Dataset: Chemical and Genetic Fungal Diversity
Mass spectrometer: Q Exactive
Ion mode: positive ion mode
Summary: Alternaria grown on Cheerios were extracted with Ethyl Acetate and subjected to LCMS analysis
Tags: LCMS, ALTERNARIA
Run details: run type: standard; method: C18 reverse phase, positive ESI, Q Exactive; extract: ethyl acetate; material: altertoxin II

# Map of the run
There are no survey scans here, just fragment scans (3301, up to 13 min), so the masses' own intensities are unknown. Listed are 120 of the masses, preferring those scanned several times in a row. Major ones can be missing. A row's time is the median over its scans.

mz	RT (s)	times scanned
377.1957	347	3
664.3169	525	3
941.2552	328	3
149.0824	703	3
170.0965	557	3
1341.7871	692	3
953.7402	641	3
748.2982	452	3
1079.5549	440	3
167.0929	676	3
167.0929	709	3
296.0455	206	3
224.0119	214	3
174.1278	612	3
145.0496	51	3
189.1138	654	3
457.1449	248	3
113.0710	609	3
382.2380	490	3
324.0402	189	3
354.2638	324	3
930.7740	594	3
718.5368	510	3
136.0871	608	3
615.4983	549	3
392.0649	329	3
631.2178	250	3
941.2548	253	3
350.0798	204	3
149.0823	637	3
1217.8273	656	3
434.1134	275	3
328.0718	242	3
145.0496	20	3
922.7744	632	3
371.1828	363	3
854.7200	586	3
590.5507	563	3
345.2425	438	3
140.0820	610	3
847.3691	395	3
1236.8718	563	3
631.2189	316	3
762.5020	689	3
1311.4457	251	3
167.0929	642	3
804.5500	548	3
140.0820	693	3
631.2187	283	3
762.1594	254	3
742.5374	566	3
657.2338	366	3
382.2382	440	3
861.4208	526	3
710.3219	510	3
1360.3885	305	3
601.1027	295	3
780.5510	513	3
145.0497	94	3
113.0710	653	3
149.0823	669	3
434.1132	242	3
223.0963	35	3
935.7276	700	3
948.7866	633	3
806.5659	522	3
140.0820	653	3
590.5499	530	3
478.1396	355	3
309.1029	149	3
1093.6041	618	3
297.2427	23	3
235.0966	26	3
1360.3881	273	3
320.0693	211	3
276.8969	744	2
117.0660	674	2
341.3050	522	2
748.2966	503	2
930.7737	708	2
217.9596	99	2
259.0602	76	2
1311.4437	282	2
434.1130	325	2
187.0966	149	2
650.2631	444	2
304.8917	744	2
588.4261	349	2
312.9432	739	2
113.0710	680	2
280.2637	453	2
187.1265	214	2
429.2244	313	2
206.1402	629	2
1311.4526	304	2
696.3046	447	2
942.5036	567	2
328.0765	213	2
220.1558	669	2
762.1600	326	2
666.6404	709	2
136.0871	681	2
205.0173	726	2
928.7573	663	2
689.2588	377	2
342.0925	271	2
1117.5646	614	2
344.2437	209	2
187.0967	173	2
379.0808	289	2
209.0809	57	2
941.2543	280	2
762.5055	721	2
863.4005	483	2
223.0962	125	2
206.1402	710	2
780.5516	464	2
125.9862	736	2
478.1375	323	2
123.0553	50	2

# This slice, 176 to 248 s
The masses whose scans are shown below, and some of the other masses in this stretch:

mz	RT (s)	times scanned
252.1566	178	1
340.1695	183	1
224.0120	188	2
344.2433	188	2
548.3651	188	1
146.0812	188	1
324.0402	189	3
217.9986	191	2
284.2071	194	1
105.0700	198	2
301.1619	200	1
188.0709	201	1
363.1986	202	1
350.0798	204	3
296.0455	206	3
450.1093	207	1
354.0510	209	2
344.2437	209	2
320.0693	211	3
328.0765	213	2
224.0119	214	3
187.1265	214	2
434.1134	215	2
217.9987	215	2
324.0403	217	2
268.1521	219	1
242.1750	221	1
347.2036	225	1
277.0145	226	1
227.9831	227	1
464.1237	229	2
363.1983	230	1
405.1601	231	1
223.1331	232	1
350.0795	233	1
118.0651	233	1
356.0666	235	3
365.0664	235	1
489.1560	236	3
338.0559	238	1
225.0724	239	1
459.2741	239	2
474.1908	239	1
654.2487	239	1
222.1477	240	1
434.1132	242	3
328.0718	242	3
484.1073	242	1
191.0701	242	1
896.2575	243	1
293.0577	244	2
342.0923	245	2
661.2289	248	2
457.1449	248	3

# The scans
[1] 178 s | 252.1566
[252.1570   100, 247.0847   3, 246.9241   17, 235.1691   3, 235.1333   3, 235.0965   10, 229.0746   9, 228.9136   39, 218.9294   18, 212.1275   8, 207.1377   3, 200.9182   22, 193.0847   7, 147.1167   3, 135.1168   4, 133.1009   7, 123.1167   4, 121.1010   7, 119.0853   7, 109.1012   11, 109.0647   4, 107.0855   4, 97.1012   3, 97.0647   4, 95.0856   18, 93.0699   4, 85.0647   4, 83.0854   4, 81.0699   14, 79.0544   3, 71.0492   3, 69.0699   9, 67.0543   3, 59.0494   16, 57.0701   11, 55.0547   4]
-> Tentative composition C12H23NNaO3+. This ion alone may not settle the call.

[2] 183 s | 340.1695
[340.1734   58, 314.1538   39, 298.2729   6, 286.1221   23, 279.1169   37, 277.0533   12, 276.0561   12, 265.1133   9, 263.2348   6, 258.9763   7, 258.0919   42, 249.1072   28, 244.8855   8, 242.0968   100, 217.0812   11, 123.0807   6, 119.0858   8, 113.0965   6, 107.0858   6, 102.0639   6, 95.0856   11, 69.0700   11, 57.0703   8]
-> Tentative formulas, best first: C24H22NO+ 0.66. Under C24H22NO+: peaks explained: 314.1538 C22H20NO+, 286.1221 C20H16NO+, 279.1169 C22H15+, 258.0919 C18H12NO+, 242.0968 C18H12N+, 123.0807 C8H11O+, 119.0858 C9H11+, 113.0965 C7H13O+, 107.0858 C8H11+, 95.0856 C7H11+, 69.0700 C5H9+, 57.0703 C4H9+. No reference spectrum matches.

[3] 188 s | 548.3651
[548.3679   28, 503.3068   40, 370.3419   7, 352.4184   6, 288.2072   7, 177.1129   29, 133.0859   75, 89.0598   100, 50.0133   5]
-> Likely formula C24H50O12 ([M+NH4]+, ion C24H54NO12+). Class: Organooxygen compounds.
Structure candidates for C24H50O12 [M+NH4]+, most likely first: CCOCCOCCOCCOCCOCCOCCOCCOCCOCCOCCOCCO (in silico), p=0.13 | something else, p=0.87
Peak assignments: m/z 548.3679 C24H54NO12+ (precursor) | m/z 503.3068 C22H47O12+ loss of C2H7N | m/z 177.1129 C8H17O4+ | m/z 133.0859 C6H13O3+ | m/z 89.0598 C4H9O2+

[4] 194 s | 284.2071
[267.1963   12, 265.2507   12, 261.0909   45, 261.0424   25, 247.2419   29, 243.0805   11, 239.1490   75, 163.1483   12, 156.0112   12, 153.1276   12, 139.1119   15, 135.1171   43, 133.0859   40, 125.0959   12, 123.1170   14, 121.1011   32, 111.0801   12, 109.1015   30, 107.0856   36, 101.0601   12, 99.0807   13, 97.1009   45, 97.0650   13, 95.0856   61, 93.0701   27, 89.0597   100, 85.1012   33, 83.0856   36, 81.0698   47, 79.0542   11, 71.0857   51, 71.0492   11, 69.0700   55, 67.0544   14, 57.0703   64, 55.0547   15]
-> Likely formula C12H26O6 ([M+NH4]+, ion C12H30NO6+).
Structure candidates for C12H26O6 [M+NH4]+, most likely first: 3,6,9,12,15-Pentaoxaheptadecan-1-ol, CCOCCOCCOCCOCCOCCO, p=0.10 | something else, p=0.90
Peak assignments: m/z 239.1490 C10H23O6+ loss of C2H7N | m/z 153.1276 C10H17O+ | m/z 139.1119 C9H15O+ | m/z 135.1171 C10H15+ | m/z 133.0859 C6H13O3+ | m/z 125.0959 C8H13O+ | m/z 123.1170 C9H15+ | m/z 121.1011 C9H13+ | m/z 111.0801 C7H11O+ | m/z 109.1015 C8H13+ | m/z 107.0856 C8H11+ | m/z 101.0601 C5H9O2+ | m/z 99.0807 C6H11O+ | m/z 97.1009 C7H13+ | m/z 97.0650 C6H9O+ | m/z 95.0856 C7H11+ | m/z 93.0701 C7H9+ | m/z 89.0597 C4H9O2+ | m/z 85.1012 C6H13+ | m/z 83.0856 C6H11+ | m/z 81.0698 C6H9+ | m/z 79.0542 C6H7+ | m/z 71.0857 C5H11+ | m/z 71.0492 C4H7O+ | m/z 69.0700 C5H9+ | m/z 67.0544 C5H7+ | m/z 57.0703 C4H9+ | m/z 55.0547 C4H7+

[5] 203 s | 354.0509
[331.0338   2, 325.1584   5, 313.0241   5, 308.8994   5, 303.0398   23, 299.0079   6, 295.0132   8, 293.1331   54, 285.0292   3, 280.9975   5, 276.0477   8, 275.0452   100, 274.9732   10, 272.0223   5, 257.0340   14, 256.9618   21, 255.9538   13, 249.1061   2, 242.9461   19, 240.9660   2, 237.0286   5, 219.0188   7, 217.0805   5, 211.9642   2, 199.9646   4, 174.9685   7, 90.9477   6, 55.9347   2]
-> Likely iron adduct ion: FeC13H18N2O6+.

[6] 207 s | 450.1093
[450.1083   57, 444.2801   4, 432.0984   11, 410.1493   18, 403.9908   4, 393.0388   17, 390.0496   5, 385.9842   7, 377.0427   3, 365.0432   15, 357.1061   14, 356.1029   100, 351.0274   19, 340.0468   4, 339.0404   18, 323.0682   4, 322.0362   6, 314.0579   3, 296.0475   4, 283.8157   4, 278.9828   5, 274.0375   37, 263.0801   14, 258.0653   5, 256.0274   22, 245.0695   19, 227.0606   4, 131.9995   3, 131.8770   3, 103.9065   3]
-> Formula C16H13F2N9O5 ([M+H]+), rings plus double bonds: 14. No structure assigned.
Peak assignments: m/z 450.1083 C16H14F2N9O5+ (precursor) | m/z 432.0984 C16H12F2N9O4+ loss of H2O | m/z 393.0388 C12H5F2N9O5+• | m/z 390.0496 C13H6F2N9O4+ loss of C3H8O | m/z 339.0404 C10H5F2N8O4+ loss of C6H9NO | m/z 323.0682 C15H8FN6O2+ loss of CH6FN3O3 | m/z 263.0801 C9H8FN8O+ loss of C7H6FNO4

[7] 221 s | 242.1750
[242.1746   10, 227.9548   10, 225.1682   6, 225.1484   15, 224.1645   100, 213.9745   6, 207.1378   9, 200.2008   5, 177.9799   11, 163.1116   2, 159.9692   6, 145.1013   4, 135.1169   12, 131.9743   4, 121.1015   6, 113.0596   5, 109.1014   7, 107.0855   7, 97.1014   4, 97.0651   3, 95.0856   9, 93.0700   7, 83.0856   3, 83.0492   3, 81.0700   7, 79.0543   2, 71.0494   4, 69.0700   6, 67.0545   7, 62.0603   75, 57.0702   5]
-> Likely formula C13H23NO3 ([M+H]+, ion C13H24NO3+). Class: Organonitrogen compounds.
Peak assignments: m/z 242.1746 C13H24NO3+ (precursor) | m/z 225.1484 C13H21O3+ loss of NH3 | m/z 224.1645 C13H22NO2+ loss of H2O | m/z 207.1378 C13H19O2+ loss of H2O + NH3 | m/z 145.1013 C11H13+ | m/z 135.1169 C10H15+ loss of C3H9NO3 | m/z 121.1015 C9H13+ loss of C4H11NO3 | m/z 113.0596 C6H9O2+ loss of C7H15NO | m/z 109.1014 C8H13+ loss of C5H11NO3 | m/z 107.0855 C8H11+ loss of C5H13NO3 | m/z 95.0856 C7H11+ loss of C6H13NO3 | m/z 93.0700 C7H9+ loss of C6H15NO3 | m/z 81.0700 C6H9+ loss of C7H15NO3 | m/z 69.0700 C5H9+ loss of C8H15NO3 | m/z 67.0545 C5H7+ loss of C8H17NO3 | m/z 62.0603 C2H8NO+ loss of C11H16O2 | m/z 57.0702 C4H9+ loss of C9H15NO3

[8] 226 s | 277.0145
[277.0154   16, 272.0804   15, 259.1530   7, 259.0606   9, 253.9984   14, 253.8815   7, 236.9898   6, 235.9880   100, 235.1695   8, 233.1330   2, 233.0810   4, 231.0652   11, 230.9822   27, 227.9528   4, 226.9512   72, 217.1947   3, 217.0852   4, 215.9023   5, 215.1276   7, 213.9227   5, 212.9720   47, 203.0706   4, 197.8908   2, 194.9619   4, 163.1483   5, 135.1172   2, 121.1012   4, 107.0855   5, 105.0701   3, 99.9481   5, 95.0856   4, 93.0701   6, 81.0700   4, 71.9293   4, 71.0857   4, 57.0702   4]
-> Reads as inorganic or metal-containing ion.

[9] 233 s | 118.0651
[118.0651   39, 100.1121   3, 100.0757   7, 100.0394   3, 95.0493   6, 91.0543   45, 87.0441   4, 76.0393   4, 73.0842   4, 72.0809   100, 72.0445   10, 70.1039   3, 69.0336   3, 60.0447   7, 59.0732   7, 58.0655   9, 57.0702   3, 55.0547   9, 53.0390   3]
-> Tentative composition C8H8N+.

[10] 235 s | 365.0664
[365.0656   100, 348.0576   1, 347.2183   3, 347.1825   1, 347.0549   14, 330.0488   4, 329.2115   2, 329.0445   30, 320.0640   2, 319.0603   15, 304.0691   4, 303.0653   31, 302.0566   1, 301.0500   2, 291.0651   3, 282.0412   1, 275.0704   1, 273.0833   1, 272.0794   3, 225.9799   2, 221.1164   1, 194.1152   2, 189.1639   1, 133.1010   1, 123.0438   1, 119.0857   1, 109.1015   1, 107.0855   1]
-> [M+H]+ of C20H12O7; best candidate, uncertain: Gallein, O=C1OC2(c3ccccc31)c1ccc(O)c(O)c1Oc1c2ccc(O)c1O.
Structure candidates for C20H12O7 [M+H]+, most likely first: Gallein, O=C1OC2(c3ccccc31)c1ccc(O)c(O)c1Oc1c2ccc(O)c1O, p=0.56 | Spiroxin D, O=C1c2cccc3c2C2(OC4(O3)c3c2ccc(O)c3C(O)C2OC24)C2OC12, p=0.11 | Mycochrysone, O=C1C=C(c2ccc(O)c3c2C(=O)C2OC2C3O)c2cccc(O)c2C1=O, p=0.04 | O=C1OC2(c3ccccc31)c1ccc(O)c(O)c1Oc1cc(O)cc(O)c12, p=0.03 | something else, p=0.26
Peak assignments: m/z 365.0656 C20H13O7+ (precursor) | m/z 347.0549 C20H11O6+ loss of H2O | m/z 319.0603 C19H11O5+ loss of CH2O2 | m/z 303.0653 C19H11O4+ loss of CH2O3 | m/z 291.0651 C18H11O4+ loss of C2H2O3

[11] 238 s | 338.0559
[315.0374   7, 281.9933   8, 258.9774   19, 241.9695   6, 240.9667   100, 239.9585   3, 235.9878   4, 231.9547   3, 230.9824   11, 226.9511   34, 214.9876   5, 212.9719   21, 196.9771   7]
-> Reads as inorganic or metal-containing ion.

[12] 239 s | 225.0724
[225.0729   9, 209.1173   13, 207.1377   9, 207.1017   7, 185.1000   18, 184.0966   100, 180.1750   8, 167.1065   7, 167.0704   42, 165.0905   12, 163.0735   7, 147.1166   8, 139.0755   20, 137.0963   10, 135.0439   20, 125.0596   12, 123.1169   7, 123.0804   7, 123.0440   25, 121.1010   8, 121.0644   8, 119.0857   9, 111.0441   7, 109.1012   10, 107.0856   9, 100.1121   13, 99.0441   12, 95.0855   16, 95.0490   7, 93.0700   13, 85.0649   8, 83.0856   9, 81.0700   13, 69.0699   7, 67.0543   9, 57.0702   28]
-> By mass alone: 139.0755 C8H11O2+, 125.0596 C7H9O2+, 123.0804 C8H11O+, 111.0441 C6H7O2+, 99.0441 C5H7O2+, 95.0855 C7H11+, 95.0490 C6H7O+, 93.0700 C7H9+, 85.0649 C5H9O+, 83.0856 C6H11+, 81.0700 C6H9+, 69.0699 C5H9+, 67.0543 C5H7+, 57.0702 C4H9+. No formula scored well. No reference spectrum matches.

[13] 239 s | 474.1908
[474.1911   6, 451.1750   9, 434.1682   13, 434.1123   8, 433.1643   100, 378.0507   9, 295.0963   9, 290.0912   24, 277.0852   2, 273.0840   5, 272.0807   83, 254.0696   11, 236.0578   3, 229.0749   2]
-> Tentative formulas, best first: C20H32N3O8S+ 0.23. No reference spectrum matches.

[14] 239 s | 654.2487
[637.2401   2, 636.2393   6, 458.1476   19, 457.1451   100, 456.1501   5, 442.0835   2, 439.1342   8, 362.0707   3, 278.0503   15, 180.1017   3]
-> No formula scored well. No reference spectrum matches.

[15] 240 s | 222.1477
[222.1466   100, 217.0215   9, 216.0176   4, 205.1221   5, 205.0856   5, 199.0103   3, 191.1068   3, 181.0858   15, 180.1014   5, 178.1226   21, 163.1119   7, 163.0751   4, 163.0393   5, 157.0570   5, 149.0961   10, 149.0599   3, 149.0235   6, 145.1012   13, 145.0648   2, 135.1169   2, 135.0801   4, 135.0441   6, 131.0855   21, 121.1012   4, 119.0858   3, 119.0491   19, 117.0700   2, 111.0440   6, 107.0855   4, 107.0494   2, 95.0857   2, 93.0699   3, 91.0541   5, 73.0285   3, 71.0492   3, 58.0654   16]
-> Neutral losses: NH3 to 205.1221, C3H6 to 180.1014, C3H9N to 163.0751, C3H9NO2 to 131.0855. By mass alone: 163.1119 C11H15O+, 149.0961 C10H13O+, 145.1012 C11H13+, 135.1169 C10H15+, 135.0801 C9H11O+, 131.0855 C10H11+, 121.1012 C9H13+, 119.0858 C9H11+, 117.0700 C9H9+, 111.0440 C6H7O2+, 107.0855 C8H11+, 107.0494 C7H7O+, 95.0857 C7H11+, 93.0699 C7H9+, 91.0541 C7H7+, 73.0285 C3H5O2+, 71.0492 C4H7O+, 58.0654 C3H8N+. No formula scored well. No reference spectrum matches.

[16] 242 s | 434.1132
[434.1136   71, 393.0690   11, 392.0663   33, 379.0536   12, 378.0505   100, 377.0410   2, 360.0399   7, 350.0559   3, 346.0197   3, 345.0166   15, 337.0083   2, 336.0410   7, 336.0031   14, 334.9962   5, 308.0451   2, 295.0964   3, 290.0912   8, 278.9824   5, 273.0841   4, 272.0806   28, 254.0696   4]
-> Neutral losses: C3H6 to 392.0663, C4H8 to 378.0505. Tentative formulas, best first: C17H26NO8P2+ 0.73. Under C17H26NO8P2+: fragment formulas: 392.0663 C14H20NO8P2+, 378.0505 C13H18NO8P2+, 360.0399 C13H16NO7P2+, 336.0410 C11H16NO7P2+, 336.0031 C10H12NO8P2+, 278.9824 C8H9O7P2+, 272.0806 C8H20NO5P2+. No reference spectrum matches.

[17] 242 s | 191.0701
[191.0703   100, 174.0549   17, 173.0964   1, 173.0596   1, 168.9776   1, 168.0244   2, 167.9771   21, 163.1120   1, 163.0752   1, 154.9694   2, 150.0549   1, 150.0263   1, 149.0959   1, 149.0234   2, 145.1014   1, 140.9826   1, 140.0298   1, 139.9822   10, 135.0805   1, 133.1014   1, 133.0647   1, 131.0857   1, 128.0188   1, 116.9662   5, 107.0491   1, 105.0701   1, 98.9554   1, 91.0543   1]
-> Tentative composition C11H11O3+. This scan alone may not settle the call.

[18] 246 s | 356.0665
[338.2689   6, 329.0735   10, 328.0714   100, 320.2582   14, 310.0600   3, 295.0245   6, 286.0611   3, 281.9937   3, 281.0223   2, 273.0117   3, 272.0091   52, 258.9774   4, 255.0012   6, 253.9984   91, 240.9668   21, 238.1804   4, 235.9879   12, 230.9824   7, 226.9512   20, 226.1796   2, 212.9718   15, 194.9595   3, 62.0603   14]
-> Neutral losses: CO to 328.0714. By mass alone: 62.0603 C2H8NO+. No formula scored well. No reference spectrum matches.

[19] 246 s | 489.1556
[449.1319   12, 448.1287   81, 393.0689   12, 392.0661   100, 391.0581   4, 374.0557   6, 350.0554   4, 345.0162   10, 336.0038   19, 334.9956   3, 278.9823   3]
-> No formula scored well. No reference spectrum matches.

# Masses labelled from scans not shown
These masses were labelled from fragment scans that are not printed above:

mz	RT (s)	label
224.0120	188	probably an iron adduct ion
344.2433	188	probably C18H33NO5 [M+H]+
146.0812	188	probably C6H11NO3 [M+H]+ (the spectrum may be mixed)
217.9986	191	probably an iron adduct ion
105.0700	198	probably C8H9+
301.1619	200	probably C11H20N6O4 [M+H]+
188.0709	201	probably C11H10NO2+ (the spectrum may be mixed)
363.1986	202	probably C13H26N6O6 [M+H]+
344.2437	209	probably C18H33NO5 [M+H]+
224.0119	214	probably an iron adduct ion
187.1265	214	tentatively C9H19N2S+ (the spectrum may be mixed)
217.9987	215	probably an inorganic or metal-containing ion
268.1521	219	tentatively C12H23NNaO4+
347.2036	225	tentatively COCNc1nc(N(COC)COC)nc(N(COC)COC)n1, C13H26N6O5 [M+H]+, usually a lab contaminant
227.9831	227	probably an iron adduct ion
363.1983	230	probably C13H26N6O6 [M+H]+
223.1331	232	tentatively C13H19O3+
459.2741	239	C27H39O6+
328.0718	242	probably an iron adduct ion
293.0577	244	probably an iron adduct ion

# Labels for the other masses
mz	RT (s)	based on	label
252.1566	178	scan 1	tentatively C12H23NNaO3+
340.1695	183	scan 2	unknown
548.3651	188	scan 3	probably C24H50O12 [M+NH4]+
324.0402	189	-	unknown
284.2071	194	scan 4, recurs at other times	probably C12H26O6 [M+NH4]+ (perhaps background, or a peak's tail)
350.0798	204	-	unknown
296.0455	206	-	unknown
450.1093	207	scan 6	probably C16H13F2N9O5 [M+H]+
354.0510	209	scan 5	probably an iron adduct ion
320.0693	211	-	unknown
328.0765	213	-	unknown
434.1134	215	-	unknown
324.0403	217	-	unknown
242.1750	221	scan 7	probably C13H23NO3 [M+H]+
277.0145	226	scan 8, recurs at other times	probably an inorganic or metal-containing ion (perhaps background, or a peak's tail)
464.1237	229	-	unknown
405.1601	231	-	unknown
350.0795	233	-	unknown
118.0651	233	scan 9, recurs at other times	tentatively C8H8N+ (perhaps background, or a peak's tail)
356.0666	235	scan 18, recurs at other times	unknown (perhaps background, or a peak's tail)
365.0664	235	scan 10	tentatively Gallein, C20H12O7 [M+H]+
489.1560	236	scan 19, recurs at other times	unknown (perhaps background, or a peak's tail)
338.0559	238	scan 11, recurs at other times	probably an inorganic or metal-containing ion (perhaps background, or a peak's tail)
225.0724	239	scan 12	unknown
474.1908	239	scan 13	unknown
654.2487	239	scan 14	unknown
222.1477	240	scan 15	unknown
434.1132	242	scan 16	unknown
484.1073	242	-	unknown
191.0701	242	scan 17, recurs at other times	tentatively C11H11O3+ (perhaps background, or a peak's tail)
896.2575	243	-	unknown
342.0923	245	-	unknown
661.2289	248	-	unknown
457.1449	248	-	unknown